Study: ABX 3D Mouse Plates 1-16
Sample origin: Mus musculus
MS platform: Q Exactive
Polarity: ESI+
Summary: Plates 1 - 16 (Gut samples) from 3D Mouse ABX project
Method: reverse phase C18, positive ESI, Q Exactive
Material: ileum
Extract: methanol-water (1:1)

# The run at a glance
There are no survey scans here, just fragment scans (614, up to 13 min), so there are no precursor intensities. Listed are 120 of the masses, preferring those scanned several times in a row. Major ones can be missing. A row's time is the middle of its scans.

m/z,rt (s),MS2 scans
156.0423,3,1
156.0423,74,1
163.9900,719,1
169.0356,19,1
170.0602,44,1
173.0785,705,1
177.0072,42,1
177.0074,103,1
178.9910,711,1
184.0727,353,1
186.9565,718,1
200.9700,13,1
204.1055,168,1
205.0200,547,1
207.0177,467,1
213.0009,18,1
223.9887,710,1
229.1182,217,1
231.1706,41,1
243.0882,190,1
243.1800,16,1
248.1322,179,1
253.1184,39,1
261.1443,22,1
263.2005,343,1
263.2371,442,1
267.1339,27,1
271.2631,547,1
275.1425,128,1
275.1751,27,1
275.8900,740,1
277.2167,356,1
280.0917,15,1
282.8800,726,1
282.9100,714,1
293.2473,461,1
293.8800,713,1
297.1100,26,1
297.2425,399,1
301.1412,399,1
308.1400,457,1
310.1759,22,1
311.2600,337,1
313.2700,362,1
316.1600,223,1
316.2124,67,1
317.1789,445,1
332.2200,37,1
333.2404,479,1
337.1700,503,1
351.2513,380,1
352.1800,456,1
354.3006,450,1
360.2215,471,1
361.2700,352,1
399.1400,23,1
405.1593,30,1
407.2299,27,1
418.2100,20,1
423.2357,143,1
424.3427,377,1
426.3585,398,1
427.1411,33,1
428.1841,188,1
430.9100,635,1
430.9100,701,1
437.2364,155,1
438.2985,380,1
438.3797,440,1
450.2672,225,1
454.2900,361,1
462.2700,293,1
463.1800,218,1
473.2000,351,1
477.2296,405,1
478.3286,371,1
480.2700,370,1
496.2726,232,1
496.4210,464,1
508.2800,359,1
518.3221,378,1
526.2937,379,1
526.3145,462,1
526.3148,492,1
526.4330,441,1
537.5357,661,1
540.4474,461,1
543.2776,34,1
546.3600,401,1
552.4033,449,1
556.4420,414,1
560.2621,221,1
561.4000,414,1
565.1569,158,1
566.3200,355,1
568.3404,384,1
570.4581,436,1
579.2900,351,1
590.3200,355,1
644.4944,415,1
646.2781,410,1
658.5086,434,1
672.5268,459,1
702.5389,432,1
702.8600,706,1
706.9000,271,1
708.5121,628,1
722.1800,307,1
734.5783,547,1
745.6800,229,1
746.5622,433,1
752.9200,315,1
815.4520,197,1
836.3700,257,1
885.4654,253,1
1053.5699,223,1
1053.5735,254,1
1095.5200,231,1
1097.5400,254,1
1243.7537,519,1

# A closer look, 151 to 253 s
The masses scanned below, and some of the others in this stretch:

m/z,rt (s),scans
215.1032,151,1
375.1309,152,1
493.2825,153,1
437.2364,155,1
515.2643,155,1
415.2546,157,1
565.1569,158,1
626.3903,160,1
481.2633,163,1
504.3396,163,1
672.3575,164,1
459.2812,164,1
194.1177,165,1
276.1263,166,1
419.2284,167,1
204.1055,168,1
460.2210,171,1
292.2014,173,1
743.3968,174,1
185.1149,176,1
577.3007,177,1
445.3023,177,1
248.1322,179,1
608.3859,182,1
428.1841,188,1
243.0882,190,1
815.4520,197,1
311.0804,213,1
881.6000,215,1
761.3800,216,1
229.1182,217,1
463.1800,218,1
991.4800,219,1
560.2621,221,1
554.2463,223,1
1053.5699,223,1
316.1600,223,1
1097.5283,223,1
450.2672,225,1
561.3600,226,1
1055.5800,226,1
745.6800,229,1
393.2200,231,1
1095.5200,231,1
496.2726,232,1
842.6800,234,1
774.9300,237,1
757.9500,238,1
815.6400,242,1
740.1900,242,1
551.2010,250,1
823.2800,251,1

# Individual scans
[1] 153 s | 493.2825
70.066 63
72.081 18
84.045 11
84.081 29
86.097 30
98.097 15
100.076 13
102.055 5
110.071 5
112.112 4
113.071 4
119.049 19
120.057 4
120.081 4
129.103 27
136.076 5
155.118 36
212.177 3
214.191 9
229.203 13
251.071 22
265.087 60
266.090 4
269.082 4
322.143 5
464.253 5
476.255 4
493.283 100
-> Best ion formula, uncertain: C28H37N4O4+. Confidence 0.50.
Ranked candidates for C28H36N4O4 [M+H]+:
O=C1C2c3cc(ccc3OC2c2ccc(O)cc2)C2CC(O)=NCCCN1CCCCNCCCN2: 0.21
something else: 0.79

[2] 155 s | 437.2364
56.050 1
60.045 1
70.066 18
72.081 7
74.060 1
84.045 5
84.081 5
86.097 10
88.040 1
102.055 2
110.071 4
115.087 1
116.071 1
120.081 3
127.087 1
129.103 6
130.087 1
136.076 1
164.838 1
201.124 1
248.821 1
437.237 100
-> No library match. No confident formula. Low-mass fragments fit 129.103 C6H13N2O+, 86.097 C5H12N+, 84.081 C5H10N+, 72.081 C4H10N+, 70.066 C4H8N+. Commonly read as 86.097 (leucine or isoleucine immonium), 84.081 (lysine or pipecolate immonium), 70.066 (proline immonium), though other structures fit.

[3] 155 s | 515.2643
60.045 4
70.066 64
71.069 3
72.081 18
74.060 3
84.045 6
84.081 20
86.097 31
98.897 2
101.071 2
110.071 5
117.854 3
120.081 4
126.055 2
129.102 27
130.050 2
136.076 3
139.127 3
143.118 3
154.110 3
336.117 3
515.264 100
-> Ion C28H36N4NaO4+, likely [M+Na]+ of C28H36N4O4; structure open. This ion alone may not settle the call. Confidence 0.71.

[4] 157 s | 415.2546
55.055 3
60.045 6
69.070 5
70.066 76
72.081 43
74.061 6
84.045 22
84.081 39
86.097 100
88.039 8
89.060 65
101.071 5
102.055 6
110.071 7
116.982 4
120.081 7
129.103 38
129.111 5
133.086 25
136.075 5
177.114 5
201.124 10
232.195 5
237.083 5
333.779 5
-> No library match. No confident formula. Low-mass fragments fit 89.060 C4H9O2+, 86.097 C5H12N+, 84.081 C5H10N+, 72.081 C4H10N+, 70.066 C4H8N+. Commonly read as 89.060 (polyethylene glycol unit), 86.097 (leucine or isoleucine immonium), 84.081 (lysine or pipecolate immonium), though other structures fit.

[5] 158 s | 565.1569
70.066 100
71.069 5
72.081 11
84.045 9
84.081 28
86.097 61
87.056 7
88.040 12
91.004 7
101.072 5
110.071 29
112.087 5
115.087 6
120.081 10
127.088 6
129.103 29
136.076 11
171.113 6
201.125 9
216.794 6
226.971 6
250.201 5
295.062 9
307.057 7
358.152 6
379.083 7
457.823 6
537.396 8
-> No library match. Candidate ion formulas, none certain: C27H25N4O10+, score 0.09. Low-mass fragments fit 129.103 C6H13N2O+, 110.071 C5H8N3+, 86.097 C5H12N+, 84.081 C5H10N+, 70.066 C4H8N+. Commonly read as 110.071 (histidine immonium), 86.097 (leucine or isoleucine immonium), 84.081 (lysine or pipecolate immonium), though other structures fit.

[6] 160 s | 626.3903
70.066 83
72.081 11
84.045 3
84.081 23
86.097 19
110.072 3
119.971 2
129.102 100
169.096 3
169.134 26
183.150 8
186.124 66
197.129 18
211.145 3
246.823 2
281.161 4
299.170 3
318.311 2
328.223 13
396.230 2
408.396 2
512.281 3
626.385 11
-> Best ion formula, uncertain: C29H52N7O8+. Confidence 0.75.

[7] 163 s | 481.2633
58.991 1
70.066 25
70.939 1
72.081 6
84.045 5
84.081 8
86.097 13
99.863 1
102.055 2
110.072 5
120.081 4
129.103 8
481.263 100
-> Best ion formula, uncertain: C21H38N4NaO7+. This ion alone may not settle the call. Confidence 0.73.

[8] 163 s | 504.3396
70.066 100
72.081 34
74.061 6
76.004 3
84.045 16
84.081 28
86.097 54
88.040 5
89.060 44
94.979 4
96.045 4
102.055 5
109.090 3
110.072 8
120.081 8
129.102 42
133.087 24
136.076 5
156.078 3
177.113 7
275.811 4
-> Best ion formula, uncertain: C22H50NO11+. Confidence 0.70.

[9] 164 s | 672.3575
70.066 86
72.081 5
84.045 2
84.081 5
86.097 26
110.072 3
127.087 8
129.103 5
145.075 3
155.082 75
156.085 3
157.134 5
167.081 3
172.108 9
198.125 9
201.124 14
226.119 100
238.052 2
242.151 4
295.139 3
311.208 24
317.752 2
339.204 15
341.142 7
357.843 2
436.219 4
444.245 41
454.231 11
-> Best ion formula, uncertain: C29H50N7O11+. Confidence 0.62.

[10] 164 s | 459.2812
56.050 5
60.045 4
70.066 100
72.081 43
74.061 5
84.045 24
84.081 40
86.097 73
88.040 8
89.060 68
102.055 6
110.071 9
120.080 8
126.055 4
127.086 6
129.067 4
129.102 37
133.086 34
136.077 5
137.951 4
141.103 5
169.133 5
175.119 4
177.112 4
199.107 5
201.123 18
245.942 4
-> Composition C21H39N4O7+; not identified further. This scan alone may not settle the call. Confidence 0.94.

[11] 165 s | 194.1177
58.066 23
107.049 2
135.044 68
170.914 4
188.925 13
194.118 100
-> [M]+ of C11H16NO2; a weak lead is (4-carboxyphenyl)methyl-trimethylazanium, C[N+](C)(C)Cc1ccc(C(=O)O)cc1 or something close to it. Confidence 0.52. Class: Benzene and substituted derivatives.
Ranked candidates for C11H16NO2 [M]+:
(4-carboxyphenyl)methyl-trimethylazanium, C[N+](C)(C)Cc1ccc(C(=O)O)cc1: 0.43
(3-carboxyphenyl)methyl-trimethylazanium, C[N+](C)(C)Cc1cccc(C(=O)O)c1: 0.03
something else: 0.54

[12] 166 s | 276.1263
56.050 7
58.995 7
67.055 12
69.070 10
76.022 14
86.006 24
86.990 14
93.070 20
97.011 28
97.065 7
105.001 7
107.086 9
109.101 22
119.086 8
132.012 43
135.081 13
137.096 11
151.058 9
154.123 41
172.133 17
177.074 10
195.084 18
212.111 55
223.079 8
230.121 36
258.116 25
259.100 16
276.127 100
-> Tentatively 2-(7-carboxyheptyl)-1,3-thiazolidine-4-carboxylic acid, O=C(O)CCCCCCCC1NC(C(=O)O)CS1 (C12H21NO4S, [M+H]+). Confidence 0.68. Class: Carboxylic acids and derivatives.
Ranked candidates for C12H21NO4S [M+H]+:
2-(7-carboxyheptyl)-1,3-thiazolidine-4-carboxylic acid, O=C(O)CCCCCCCC1NC(C(=O)O)CS1: 0.68
something else: 0.32

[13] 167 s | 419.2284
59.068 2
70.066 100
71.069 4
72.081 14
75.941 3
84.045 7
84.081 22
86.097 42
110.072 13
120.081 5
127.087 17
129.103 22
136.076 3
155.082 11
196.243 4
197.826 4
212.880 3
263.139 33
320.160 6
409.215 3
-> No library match. No confident formula. Low-mass fragments fit 129.103 C6H13N2O+, 127.087 C6H11N2O+, 86.097 C5H12N+, 84.081 C5H10N+, 70.066 C4H8N+. Commonly read as 86.097 (leucine or isoleucine immonium), 84.081 (lysine or pipecolate immonium), 70.066 (proline immonium), though other structures fit.

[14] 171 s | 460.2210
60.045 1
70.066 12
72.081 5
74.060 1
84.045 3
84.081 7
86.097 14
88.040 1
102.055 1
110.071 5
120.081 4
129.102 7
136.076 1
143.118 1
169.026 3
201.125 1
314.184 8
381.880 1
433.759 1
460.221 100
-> Ion C25H31N3NaO4+, likely [M+Na]+ of C25H31N3O4; structure open. Confidence 0.76.
Ranked candidates for C25H31N3O4 [M+Na]+:
Dicoumaroyl Spermidine, O=C(C=Cc1ccc(O)cc1)NCCCCNCCCNC(=O)C=Cc1ccc(O)cc1: 0.14
O=C1CC(c2ccc(O)cc2)NCCCN(C(=O)C=Cc2ccc(O)cc2)CCCCN1: 0.13
Lunarine, O=C1CCC23C=CC(=O)NCCCCNCCCNC(=O)C=Cc4ccc(c2c4)OC3C1: 0.08
something else: 0.65

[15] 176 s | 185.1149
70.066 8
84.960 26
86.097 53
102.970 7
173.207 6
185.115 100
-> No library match. No confident formula.

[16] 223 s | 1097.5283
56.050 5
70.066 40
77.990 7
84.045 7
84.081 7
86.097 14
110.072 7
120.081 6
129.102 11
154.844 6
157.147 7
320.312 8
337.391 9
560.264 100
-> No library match. No confident formula. Low-mass fragments fit 129.102 C6H13N2O+, 86.097 C5H12N+, 84.081 C5H10N+, 84.045 C4H6NO+, 70.066 C4H8N+. Commonly read as 70.066 (proline immonium), though other structures fit.

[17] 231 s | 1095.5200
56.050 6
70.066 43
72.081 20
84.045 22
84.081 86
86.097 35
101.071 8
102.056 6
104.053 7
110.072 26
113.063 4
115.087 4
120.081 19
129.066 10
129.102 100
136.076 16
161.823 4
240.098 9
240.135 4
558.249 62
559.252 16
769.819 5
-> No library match. No confident formula. Low-mass fragments fit 129.102 C6H13N2O+, 110.072 C5H8N3+, 86.097 C5H12N+, 84.081 C5H10N+, 70.066 C4H8N+. Commonly read as 110.072 (histidine immonium), 86.097 (leucine or isoleucine immonium), 84.081 (lysine or pipecolate immonium), though other structures fit.

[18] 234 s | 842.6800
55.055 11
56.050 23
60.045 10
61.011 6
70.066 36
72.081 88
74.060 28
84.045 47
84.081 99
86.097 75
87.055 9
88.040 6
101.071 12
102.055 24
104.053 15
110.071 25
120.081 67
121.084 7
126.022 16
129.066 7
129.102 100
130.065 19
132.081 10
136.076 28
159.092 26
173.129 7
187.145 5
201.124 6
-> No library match. No confident formula. Low-mass fragments fit 129.102 C6H13N2O+, 120.081 C8H10N+, 86.097 C5H12N+, 84.081 C5H10N+, 72.081 C4H10N+. Commonly read as 120.081 (phenylalanine immonium), 86.097 (leucine or isoleucine immonium), 84.081 (lysine or pipecolate immonium), though other structures fit.

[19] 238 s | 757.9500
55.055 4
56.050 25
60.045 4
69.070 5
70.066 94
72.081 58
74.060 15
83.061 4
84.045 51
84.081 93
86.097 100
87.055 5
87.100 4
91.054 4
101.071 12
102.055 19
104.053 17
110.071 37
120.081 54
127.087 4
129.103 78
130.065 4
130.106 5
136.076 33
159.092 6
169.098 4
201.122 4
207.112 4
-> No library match. No confident formula. Low-mass fragments fit 129.103 C6H13N2O+, 86.097 C5H12N+, 84.081 C5H10N+, 72.081 C4H10N+, 70.066 C4H8N+. Commonly read as 86.097 (leucine or isoleucine immonium), 84.081 (lysine or pipecolate immonium), 70.066 (proline immonium), though other structures fit.

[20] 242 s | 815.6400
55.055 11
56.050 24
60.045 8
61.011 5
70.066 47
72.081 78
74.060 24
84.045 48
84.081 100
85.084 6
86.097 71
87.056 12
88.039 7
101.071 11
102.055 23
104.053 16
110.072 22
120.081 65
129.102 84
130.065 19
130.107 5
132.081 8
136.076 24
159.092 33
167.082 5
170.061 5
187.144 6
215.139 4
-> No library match. No confident formula. Low-mass fragments fit 129.102 C6H13N2O+, 120.081 C8H10N+, 86.097 C5H12N+, 84.081 C5H10N+, 72.081 C4H10N+. Commonly read as 120.081 (phenylalanine immonium), 86.097 (leucine or isoleucine immonium), 84.081 (lysine or pipecolate immonium), though other structures fit.

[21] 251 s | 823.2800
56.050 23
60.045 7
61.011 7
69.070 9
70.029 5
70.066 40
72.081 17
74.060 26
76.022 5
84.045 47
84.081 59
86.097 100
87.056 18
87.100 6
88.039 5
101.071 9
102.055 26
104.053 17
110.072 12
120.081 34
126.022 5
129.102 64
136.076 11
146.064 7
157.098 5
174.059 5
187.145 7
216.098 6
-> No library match. No confident formula. Low-mass fragments fit 129.102 C6H13N2O+, 86.097 C5H12N+, 84.081 C5H10N+, 84.045 C4H6NO+, 70.066 C4H8N+. Commonly read as 86.097 (leucine or isoleucine immonium), 84.081 (lysine or pipecolate immonium), 84.045 (glutamate or glutamine fragment), though other structures fit.

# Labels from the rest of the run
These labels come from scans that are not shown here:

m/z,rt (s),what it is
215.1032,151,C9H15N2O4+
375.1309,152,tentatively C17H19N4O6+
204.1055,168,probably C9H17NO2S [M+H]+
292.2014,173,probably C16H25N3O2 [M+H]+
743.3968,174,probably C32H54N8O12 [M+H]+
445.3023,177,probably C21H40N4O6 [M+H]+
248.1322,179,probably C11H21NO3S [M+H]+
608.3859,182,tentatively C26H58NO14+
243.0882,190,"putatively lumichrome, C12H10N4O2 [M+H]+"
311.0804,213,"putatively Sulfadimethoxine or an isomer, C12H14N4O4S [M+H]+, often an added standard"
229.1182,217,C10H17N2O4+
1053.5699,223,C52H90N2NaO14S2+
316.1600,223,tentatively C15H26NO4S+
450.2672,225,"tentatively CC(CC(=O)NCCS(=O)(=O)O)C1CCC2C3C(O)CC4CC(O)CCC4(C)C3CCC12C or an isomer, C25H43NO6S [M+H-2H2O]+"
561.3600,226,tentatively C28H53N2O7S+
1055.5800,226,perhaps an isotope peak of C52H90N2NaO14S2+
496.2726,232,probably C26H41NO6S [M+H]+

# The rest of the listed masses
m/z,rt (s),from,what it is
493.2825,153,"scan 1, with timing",probably [M+H]+ of the molecule that gives 515.2643 (C28H36N4O4)
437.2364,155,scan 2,unknown
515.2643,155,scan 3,probably C28H36N4O4 [M+Na]+
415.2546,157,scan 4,unknown
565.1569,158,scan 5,unknown
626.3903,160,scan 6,tentatively C29H52N7O8+
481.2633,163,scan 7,tentatively C21H38N4NaO7+
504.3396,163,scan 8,tentatively C22H50NO11+
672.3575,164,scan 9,tentatively C29H50N7O11+
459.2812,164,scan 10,probably C21H39N4O7+
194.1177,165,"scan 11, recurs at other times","tentatively (4-carboxyphenyl)methyl-trimethylazanium or an isomer, C11H16NO2 [M]+, usually a lab contaminant (perhaps background, or a peak's tail)"
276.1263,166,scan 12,"tentatively 2-(7-carboxyheptyl)-1,3-thiazolidine-4-carboxylic acid, C12H21NO4S [M+H]+"
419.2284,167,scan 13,unknown
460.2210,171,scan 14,probably C25H31N3O4 [M+Na]+
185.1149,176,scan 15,unknown
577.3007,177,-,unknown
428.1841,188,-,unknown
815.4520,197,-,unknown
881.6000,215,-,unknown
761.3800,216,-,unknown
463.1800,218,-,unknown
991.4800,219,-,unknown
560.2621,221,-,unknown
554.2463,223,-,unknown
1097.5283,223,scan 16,unknown
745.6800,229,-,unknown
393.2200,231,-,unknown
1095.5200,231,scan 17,unknown
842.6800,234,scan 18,unknown
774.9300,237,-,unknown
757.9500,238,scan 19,unknown
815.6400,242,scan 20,unknown
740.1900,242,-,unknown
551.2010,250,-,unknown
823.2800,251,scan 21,unknown

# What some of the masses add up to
- At 155 s, 2 masses probably come from one molecule, C28H36N4O4: 515.2643 [M+Na]+ and 493.2825 [M+H]+.